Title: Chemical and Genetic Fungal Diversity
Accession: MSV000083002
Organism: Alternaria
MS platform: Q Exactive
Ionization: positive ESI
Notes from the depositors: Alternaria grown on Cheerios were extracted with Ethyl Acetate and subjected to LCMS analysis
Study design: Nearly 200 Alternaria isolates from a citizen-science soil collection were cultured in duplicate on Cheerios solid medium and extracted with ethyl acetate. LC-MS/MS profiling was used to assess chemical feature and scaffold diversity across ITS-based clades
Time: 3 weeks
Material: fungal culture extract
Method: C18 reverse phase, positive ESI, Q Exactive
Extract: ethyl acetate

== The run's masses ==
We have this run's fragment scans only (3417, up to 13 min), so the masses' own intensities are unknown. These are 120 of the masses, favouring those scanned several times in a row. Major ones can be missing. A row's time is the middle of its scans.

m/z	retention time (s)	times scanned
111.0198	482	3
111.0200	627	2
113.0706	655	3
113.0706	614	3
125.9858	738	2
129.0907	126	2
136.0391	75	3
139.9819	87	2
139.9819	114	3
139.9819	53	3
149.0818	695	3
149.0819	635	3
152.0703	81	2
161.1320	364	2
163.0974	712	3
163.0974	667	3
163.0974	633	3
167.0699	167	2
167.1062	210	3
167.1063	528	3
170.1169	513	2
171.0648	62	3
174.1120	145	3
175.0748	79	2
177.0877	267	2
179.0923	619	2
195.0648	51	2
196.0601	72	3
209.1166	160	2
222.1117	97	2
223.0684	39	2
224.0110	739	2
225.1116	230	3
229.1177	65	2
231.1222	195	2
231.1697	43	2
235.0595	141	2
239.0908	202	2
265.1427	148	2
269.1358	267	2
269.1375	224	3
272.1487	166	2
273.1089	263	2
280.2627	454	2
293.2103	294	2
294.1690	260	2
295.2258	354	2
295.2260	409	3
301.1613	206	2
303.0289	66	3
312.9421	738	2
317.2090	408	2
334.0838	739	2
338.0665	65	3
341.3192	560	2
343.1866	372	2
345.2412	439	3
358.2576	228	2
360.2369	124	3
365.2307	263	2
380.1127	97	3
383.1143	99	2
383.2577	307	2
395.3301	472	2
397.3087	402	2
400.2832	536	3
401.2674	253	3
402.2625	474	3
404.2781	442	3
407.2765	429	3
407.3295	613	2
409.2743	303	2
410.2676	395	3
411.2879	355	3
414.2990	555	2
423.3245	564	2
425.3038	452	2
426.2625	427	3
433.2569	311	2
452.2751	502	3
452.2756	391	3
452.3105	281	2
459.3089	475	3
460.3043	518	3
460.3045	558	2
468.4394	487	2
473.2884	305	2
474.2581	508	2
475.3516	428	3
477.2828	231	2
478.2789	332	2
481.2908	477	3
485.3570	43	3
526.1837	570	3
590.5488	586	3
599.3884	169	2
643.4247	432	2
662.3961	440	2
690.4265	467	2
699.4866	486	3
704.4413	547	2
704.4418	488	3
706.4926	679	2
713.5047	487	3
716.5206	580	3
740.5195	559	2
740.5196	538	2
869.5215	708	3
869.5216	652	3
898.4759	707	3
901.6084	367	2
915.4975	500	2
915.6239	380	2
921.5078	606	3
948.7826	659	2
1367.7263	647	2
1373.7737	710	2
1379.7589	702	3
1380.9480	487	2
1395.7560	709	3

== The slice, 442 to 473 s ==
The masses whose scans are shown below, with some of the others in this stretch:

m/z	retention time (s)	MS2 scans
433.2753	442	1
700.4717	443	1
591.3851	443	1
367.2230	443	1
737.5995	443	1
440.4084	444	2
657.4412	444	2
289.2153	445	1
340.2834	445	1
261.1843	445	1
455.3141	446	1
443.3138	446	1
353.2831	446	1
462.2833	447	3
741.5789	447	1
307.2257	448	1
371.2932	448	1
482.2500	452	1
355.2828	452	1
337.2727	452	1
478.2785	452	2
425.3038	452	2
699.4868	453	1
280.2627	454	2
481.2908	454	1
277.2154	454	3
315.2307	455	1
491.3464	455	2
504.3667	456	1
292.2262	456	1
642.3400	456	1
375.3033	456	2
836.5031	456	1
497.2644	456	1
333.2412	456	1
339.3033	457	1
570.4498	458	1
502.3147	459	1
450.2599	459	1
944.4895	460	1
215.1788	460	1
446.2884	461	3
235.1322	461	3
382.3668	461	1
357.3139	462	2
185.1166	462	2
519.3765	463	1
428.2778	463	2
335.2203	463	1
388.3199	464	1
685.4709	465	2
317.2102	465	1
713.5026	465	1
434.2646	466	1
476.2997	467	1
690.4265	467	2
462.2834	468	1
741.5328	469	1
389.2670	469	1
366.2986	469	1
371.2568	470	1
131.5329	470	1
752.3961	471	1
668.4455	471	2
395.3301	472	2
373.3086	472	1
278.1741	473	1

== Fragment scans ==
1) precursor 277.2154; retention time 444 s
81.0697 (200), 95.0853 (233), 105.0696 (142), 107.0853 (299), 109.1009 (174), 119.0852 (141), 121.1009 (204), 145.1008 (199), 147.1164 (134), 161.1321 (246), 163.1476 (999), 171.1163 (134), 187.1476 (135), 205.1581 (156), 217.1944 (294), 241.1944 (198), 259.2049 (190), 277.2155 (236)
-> Peaks explained: 217.1944 C16H25+, 163.1476 C12H19+, 161.1321 C12H17+, 107.0853 C8H11+. Composition C18H29O2+; not identified further. (p = 1.00)

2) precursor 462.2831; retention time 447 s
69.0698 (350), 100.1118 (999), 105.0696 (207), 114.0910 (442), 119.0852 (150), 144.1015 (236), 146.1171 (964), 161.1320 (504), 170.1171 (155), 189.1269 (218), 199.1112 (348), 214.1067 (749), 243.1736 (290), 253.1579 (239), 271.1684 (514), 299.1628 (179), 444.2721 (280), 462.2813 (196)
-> Assigned product ions: 271.1684 C18H23O2+, 214.1067 C10H16NO4+, 146.1171 C7H16NO2+, 100.1118 C6H14N+. Composition C26H40NO6+; not identified further. (p = 0.99)

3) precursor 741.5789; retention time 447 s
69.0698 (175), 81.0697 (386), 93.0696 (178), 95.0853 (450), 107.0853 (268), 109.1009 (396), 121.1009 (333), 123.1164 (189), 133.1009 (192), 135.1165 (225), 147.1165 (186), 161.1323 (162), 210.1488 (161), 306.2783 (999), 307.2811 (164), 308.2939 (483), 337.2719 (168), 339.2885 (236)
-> Fragments with one fitting formula: 135.1165 C10H15+, 109.1009 C8H13+, 107.0853 C8H11+, 95.0853 C7H11+, 81.0697 C6H9+. Tentative formulas, best first: C42H81N2O6S+ 0.13.

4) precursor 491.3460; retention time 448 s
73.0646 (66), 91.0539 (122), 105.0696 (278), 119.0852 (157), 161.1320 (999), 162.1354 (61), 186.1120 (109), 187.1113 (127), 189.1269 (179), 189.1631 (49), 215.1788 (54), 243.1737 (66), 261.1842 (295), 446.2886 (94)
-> Fragments with one fitting formula: 161.1320 C12H17+, 119.0852 C9H11+, 105.0696 C8H9+, 91.0539 C7H7+, 73.0646 C4H9O+. Tentative formulas, best first: C28H47N2O5+ 0.76.

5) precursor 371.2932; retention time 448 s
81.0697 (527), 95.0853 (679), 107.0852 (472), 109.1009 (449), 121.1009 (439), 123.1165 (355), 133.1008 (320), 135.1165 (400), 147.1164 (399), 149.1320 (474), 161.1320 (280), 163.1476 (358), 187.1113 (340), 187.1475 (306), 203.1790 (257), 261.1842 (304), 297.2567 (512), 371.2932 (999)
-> Assigned product ions: 297.2567 C22H33+, 95.0853 C7H11+, 81.0697 C6H9+. Composition C25H39O2+; not identified further. (p = 1.00)

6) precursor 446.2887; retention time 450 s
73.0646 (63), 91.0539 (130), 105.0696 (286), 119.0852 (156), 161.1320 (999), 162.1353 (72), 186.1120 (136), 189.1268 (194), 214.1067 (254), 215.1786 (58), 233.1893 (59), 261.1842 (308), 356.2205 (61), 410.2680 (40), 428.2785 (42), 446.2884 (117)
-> Fragments: 261.1842 C17H25O2+, 161.1320 C12H17+. Ion C26H40NO5+, likely [M+H]+ of C26H39NO5; structure open. (p = 0.93)

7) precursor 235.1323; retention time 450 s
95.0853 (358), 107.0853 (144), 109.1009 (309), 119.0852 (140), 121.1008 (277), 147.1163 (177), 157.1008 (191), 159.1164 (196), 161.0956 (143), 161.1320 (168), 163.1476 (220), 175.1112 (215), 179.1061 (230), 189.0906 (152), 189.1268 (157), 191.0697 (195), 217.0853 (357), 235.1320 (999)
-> Composition C14H19O3+; not identified further. (p = 0.99)

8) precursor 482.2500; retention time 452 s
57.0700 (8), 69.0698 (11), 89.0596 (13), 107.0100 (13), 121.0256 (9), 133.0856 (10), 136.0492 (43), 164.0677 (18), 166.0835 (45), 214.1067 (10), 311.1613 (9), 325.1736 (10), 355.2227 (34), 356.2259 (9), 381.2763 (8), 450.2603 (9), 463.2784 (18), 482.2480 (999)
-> Fragments with one fitting formula: 133.0856 C6H13O3+, 89.0596 C4H9O2+, 69.0698 C5H9+, 57.0700 C4H9+. Possible markers: 133.0856 (polyethylene glycol unit), 89.0596 (polyethylene glycol unit).

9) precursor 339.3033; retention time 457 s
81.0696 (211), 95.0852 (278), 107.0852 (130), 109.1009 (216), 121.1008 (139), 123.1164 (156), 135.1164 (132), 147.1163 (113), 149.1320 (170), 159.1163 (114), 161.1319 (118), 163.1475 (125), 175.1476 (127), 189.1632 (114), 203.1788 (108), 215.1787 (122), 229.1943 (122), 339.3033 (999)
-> Assigned product ions: 149.1320 C11H17+, 109.1009 C8H13+, 95.0852 C7H11+, 81.0696 C6H9+. Tentative composition C25H39+. (p = 0.58).
Ranked candidates for C25H42O2 [M+H-2H2O]+:
- CC(=CCCC(C)C1CCC2(C)CC3(O)C(C)CCC3C(C)=CCC12)CO: 0.11
- CC(=CCCC(C)C1(O)CCC(C)=CCC=C(C)CCC=C(C)CC1)CO: 0.04
- other: 0.85

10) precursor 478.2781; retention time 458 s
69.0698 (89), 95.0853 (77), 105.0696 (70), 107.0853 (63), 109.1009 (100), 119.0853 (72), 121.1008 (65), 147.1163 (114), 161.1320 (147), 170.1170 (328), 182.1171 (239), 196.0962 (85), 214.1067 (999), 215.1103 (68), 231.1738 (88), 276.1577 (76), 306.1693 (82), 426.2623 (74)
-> Fragments with one fitting formula: 170.1170 C9H16NO2+, 161.1320 C12H17+, 147.1163 C11H15+, 109.1009 C8H13+, 69.0698 C5H9+. Tentative formulas, best first: C26H40NO7+ 0.83.

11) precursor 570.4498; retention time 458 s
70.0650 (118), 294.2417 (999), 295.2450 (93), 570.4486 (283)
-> Tentative composition C36H60NO4+. Another ion of the same compound would help confirm this. (p = 0.59)

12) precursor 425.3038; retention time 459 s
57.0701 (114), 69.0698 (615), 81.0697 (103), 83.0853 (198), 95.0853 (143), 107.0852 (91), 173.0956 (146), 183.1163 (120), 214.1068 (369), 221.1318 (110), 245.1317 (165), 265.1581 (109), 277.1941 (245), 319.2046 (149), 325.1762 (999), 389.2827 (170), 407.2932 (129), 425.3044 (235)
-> Precursor loses H2O to 407.2932, 2 H2O to 389.2827. Assigned ions: 389.2827 C28H37O+, 277.1941 C21H25+, 83.0853 C6H11+, 69.0698 C5H9+. Tentative composition C28H41O3+. (p = 0.81)

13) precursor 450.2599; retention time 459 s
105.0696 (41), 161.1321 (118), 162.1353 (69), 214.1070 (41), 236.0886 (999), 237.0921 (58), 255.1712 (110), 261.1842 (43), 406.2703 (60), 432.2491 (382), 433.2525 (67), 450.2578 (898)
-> Precursor loses H2O to 432.2491. Ion C26H37NNaO4+, likely [M+Na]+ of C26H37NO4; structure open. Another ion of the same compound would help confirm this. (p = 0.70)

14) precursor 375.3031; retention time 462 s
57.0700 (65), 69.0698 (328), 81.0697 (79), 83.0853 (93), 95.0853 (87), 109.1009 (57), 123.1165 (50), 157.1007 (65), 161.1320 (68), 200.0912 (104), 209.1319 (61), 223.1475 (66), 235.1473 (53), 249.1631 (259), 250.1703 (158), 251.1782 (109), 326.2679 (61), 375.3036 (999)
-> Composition C28H39+; not identified further. A better scan would help confirm this. (p = 0.90)

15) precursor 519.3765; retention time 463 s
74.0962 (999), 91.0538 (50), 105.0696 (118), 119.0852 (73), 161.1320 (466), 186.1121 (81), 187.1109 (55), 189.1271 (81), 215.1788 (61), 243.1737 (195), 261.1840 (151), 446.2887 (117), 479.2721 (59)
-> Fragments with one fitting formula: 161.1320 C12H17+, 119.0852 C9H11+, 105.0696 C8H9+, 74.0962 C4H12N+. Tentative formulas, best first: C30H51N2O5+ 0.23.

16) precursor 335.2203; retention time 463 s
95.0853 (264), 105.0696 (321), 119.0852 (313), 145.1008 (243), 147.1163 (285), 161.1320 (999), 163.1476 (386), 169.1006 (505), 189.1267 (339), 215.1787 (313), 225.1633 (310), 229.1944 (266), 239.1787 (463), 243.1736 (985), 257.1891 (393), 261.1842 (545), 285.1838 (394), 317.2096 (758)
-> Fragments: 317.2096 C20H29O3+, 261.1842 C17H25O2+, 243.1736 C17H23O+, 161.1320 C12H17+. Ion C20H31O4+, likely [M+H]+ of C20H30O4; structure open. (p = 0.82)

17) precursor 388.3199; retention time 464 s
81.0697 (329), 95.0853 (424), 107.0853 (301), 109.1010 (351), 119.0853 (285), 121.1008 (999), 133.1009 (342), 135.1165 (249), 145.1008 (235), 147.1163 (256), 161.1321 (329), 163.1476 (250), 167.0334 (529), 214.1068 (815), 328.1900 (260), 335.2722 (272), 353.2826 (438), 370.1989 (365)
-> Peaks explained: 353.2826 C25H37O+, 109.1010 C8H13+, 95.0853 C7H11+. Ion C25H42NO2+, likely [M+NH4]+ of C25H38O2; structure open. (p = 0.96)

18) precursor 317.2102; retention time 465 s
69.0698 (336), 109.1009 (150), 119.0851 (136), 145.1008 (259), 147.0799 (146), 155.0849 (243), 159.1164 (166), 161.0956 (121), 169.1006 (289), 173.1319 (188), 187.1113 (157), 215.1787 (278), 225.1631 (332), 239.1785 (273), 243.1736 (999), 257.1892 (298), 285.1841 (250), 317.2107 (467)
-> Elutes with scan 16, and together they fit one molecule, C20H30O4, as [M+H]+ there and [M+H-H2O]+ here. So this ion is probably C20H29O3+.

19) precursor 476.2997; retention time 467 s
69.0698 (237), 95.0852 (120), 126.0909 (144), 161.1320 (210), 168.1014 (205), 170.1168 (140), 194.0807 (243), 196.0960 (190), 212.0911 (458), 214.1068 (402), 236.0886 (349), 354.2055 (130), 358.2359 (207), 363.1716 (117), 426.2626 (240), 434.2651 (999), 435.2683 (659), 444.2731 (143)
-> Precursor loses CH4O to 444.2731. Tentative composition C27H42NO6+. A better scan would help confirm this. (p = 0.63)

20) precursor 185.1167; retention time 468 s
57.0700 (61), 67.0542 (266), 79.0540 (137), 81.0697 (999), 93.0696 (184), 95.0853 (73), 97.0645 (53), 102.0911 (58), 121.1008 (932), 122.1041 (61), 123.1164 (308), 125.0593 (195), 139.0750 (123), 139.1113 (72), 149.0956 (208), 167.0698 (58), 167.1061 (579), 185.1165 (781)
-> Fragment formulas: 167.1061 C10H15O2+, 149.0956 C10H13O+, 125.0593 C7H9O2+, 123.1164 C9H15+, 81.0697 C6H9+, 67.0542 C5H7+. Ion C10H17O3+, likely [M+H]+ of C10H16O3; structure open. (p = 0.94)

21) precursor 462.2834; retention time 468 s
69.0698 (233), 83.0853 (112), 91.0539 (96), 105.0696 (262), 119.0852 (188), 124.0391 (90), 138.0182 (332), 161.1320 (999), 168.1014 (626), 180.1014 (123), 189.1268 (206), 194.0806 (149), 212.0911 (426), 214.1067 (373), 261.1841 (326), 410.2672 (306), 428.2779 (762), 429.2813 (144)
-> Assigned product ions: 214.1067 C10H16NO4+, 212.0911 C10H14NO4+, 168.1014 C9H14NO2+, 161.1320 C12H17+. Ion C26H40NO6+, likely [M+H]+ of C26H39NO6; structure open. (p = 0.94)

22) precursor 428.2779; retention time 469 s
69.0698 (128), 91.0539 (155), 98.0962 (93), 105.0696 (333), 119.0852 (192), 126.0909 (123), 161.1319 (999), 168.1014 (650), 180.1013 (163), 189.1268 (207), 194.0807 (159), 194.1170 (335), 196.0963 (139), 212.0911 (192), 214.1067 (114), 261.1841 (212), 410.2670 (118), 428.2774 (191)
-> Peaks explained: 168.1014 C9H14NO2+, 161.1319 C12H17+. Composition C26H38NO4+; not identified further. (p = 0.98)

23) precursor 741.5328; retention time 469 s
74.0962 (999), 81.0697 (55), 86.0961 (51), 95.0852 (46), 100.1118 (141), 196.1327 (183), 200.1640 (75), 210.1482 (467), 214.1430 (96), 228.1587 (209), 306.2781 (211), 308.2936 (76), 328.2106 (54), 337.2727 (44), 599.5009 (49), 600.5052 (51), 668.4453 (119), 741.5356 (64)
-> Fragments with one fitting formula: 100.1118 C6H14N+, 86.0961 C5H12N+, 81.0697 C6H9+, 74.0962 C4H12N+. Tentative formulas, best first: C39H73N4O9+ 0.13.

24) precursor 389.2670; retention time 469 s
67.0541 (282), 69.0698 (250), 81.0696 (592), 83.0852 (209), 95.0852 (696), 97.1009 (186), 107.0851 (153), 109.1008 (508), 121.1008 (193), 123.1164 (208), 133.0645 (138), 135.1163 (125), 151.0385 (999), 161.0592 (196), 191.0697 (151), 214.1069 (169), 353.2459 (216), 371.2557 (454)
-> Composition C24H37O4+; not identified further. (p = 0.97)

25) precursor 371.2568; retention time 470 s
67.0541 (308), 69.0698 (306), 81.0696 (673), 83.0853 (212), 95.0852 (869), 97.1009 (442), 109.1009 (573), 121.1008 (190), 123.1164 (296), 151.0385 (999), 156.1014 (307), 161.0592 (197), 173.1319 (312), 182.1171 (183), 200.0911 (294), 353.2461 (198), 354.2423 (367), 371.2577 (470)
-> Fragment formulas: 151.0385 C8H7O3+, 95.0852 C7H11+, 81.0696 C6H9+. Composition C24H35O3+; not identified further. (p = 1.00)

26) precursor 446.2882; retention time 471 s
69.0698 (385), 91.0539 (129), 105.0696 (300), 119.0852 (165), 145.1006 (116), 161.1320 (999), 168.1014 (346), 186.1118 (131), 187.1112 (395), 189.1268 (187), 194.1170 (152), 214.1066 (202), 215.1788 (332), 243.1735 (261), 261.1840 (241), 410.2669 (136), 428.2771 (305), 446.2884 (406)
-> Fragment formulas: 187.1112 C13H15O+, 161.1320 C12H17+. Composition C26H40NO5+; not identified further. (p = 1.00)

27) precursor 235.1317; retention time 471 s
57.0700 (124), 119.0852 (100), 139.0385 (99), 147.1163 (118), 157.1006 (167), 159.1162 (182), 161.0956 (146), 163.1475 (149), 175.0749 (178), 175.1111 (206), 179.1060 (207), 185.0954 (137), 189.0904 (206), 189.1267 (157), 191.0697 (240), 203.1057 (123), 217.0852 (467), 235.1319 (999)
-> Precursor loses CH4O to 203.1057, CH2O2 to 189.1267, C2H6O to 189.0904, C2H4O2 to 175.1111. Fragments: 191.0697 C11H11O3+, 189.0904 C12H13O2+, 179.1060 C11H15O2+. Composition C14H19O3+; not identified further. (p = 0.99). Class: Pyrans.
Ranked candidates for C14H18O3 [M+H]+:
- Phomenin B, CC=C(C)C=C(C)c1cc(OC)c(C)c(=O)o1: 0.05
- CC=C(C)C=C(C)c1oc(=O)cc(OC)c1C: 0.05
- other: 0.90

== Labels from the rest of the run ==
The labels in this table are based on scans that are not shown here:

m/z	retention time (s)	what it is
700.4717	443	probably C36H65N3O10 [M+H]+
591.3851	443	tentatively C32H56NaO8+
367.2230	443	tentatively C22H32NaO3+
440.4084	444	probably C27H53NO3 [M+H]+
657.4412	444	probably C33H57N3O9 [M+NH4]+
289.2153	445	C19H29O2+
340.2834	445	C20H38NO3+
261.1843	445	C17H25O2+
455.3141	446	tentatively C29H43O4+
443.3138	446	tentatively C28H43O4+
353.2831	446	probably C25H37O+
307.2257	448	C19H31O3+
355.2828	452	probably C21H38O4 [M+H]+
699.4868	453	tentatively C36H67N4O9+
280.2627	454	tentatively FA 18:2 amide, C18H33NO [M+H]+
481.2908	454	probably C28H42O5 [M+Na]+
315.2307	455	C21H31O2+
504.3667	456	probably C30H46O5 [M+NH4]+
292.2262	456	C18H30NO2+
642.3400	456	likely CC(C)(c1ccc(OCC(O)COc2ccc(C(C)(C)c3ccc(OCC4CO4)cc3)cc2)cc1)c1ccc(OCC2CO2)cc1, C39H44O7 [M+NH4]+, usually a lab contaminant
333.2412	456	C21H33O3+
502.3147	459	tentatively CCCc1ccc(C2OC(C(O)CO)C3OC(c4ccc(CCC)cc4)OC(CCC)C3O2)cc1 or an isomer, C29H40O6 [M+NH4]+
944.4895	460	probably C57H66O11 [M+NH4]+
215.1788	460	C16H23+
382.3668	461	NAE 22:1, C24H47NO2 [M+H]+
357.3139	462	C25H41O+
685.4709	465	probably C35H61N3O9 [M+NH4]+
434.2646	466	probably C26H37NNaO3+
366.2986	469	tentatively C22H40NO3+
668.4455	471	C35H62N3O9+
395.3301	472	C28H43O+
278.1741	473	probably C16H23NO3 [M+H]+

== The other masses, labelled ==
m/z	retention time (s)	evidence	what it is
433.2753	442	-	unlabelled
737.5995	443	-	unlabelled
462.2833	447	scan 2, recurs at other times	C26H40NO6+ (perhaps background, or a peak's tail)
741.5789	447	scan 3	unlabelled
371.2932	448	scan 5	C25H39O2+
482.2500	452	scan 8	unlabelled
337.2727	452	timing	probably [M+H-H2O]+ of the molecule that gives 355.2828 (C21H38O4)
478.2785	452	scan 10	unlabelled
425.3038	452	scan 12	tentatively C28H41O3+
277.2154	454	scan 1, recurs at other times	C18H29O2+ (perhaps background, or a peak's tail)
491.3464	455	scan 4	unlabelled
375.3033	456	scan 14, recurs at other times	probably C28H39+ (perhaps background, or a peak's tail)
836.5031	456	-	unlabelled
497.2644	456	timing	probably [M+K]+ of the molecule that gives 481.2908 (C28H42O5)
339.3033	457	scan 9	tentatively C25H39+
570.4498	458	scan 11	tentatively C36H60NO4+
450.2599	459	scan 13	probably C26H37NO4 [M+Na]+
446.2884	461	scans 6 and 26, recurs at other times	probably C26H39NO5 [M+H]+ (perhaps background, or a peak's tail)
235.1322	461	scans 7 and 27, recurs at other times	C14H19O3+ (perhaps background, or a peak's tail)
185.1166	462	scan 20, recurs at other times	probably C10H16O3 [M+H]+ (perhaps background, or a peak's tail)
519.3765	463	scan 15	unlabelled
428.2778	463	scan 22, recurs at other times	C26H38NO4+ (perhaps background, or a peak's tail)
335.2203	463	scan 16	probably C20H30O4 [M+H]+
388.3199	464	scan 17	probably C25H38O2 [M+NH4]+
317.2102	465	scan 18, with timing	probably [M+H-H2O]+ of the molecule that gives 335.2203 (C20H30O4)
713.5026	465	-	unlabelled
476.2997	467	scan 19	tentatively C27H42NO6+
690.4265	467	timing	probably [M+Na]+ of the molecule that gives 685.4709 (C35H61N3O9)
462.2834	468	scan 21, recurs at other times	probably C26H39NO6 [M+H]+ (perhaps background, or a peak's tail)
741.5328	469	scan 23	unlabelled
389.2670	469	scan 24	C24H37O4+
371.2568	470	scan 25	C24H35O3+
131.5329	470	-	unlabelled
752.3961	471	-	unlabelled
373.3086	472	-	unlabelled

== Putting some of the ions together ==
- At 452 s, 2 masses probably come from one molecule, C21H38O4: 355.2828 [M+H]+ and 337.2727 [M+H-H2O]+.
- At 454 s, 2 masses probably come from one molecule, C28H42O5: 481.2908 [M+Na]+ and 497.2644 [M+K]+.
- At 463 s, 2 masses probably come from one molecule, C20H30O4: 335.2203 [M+H]+ and 317.2102 [M+H-H2O]+.
- At 465 s, 2 masses probably come from one molecule, C35H61N3O9: 685.4709 [M+NH4]+ and 690.4265 [M+Na]+.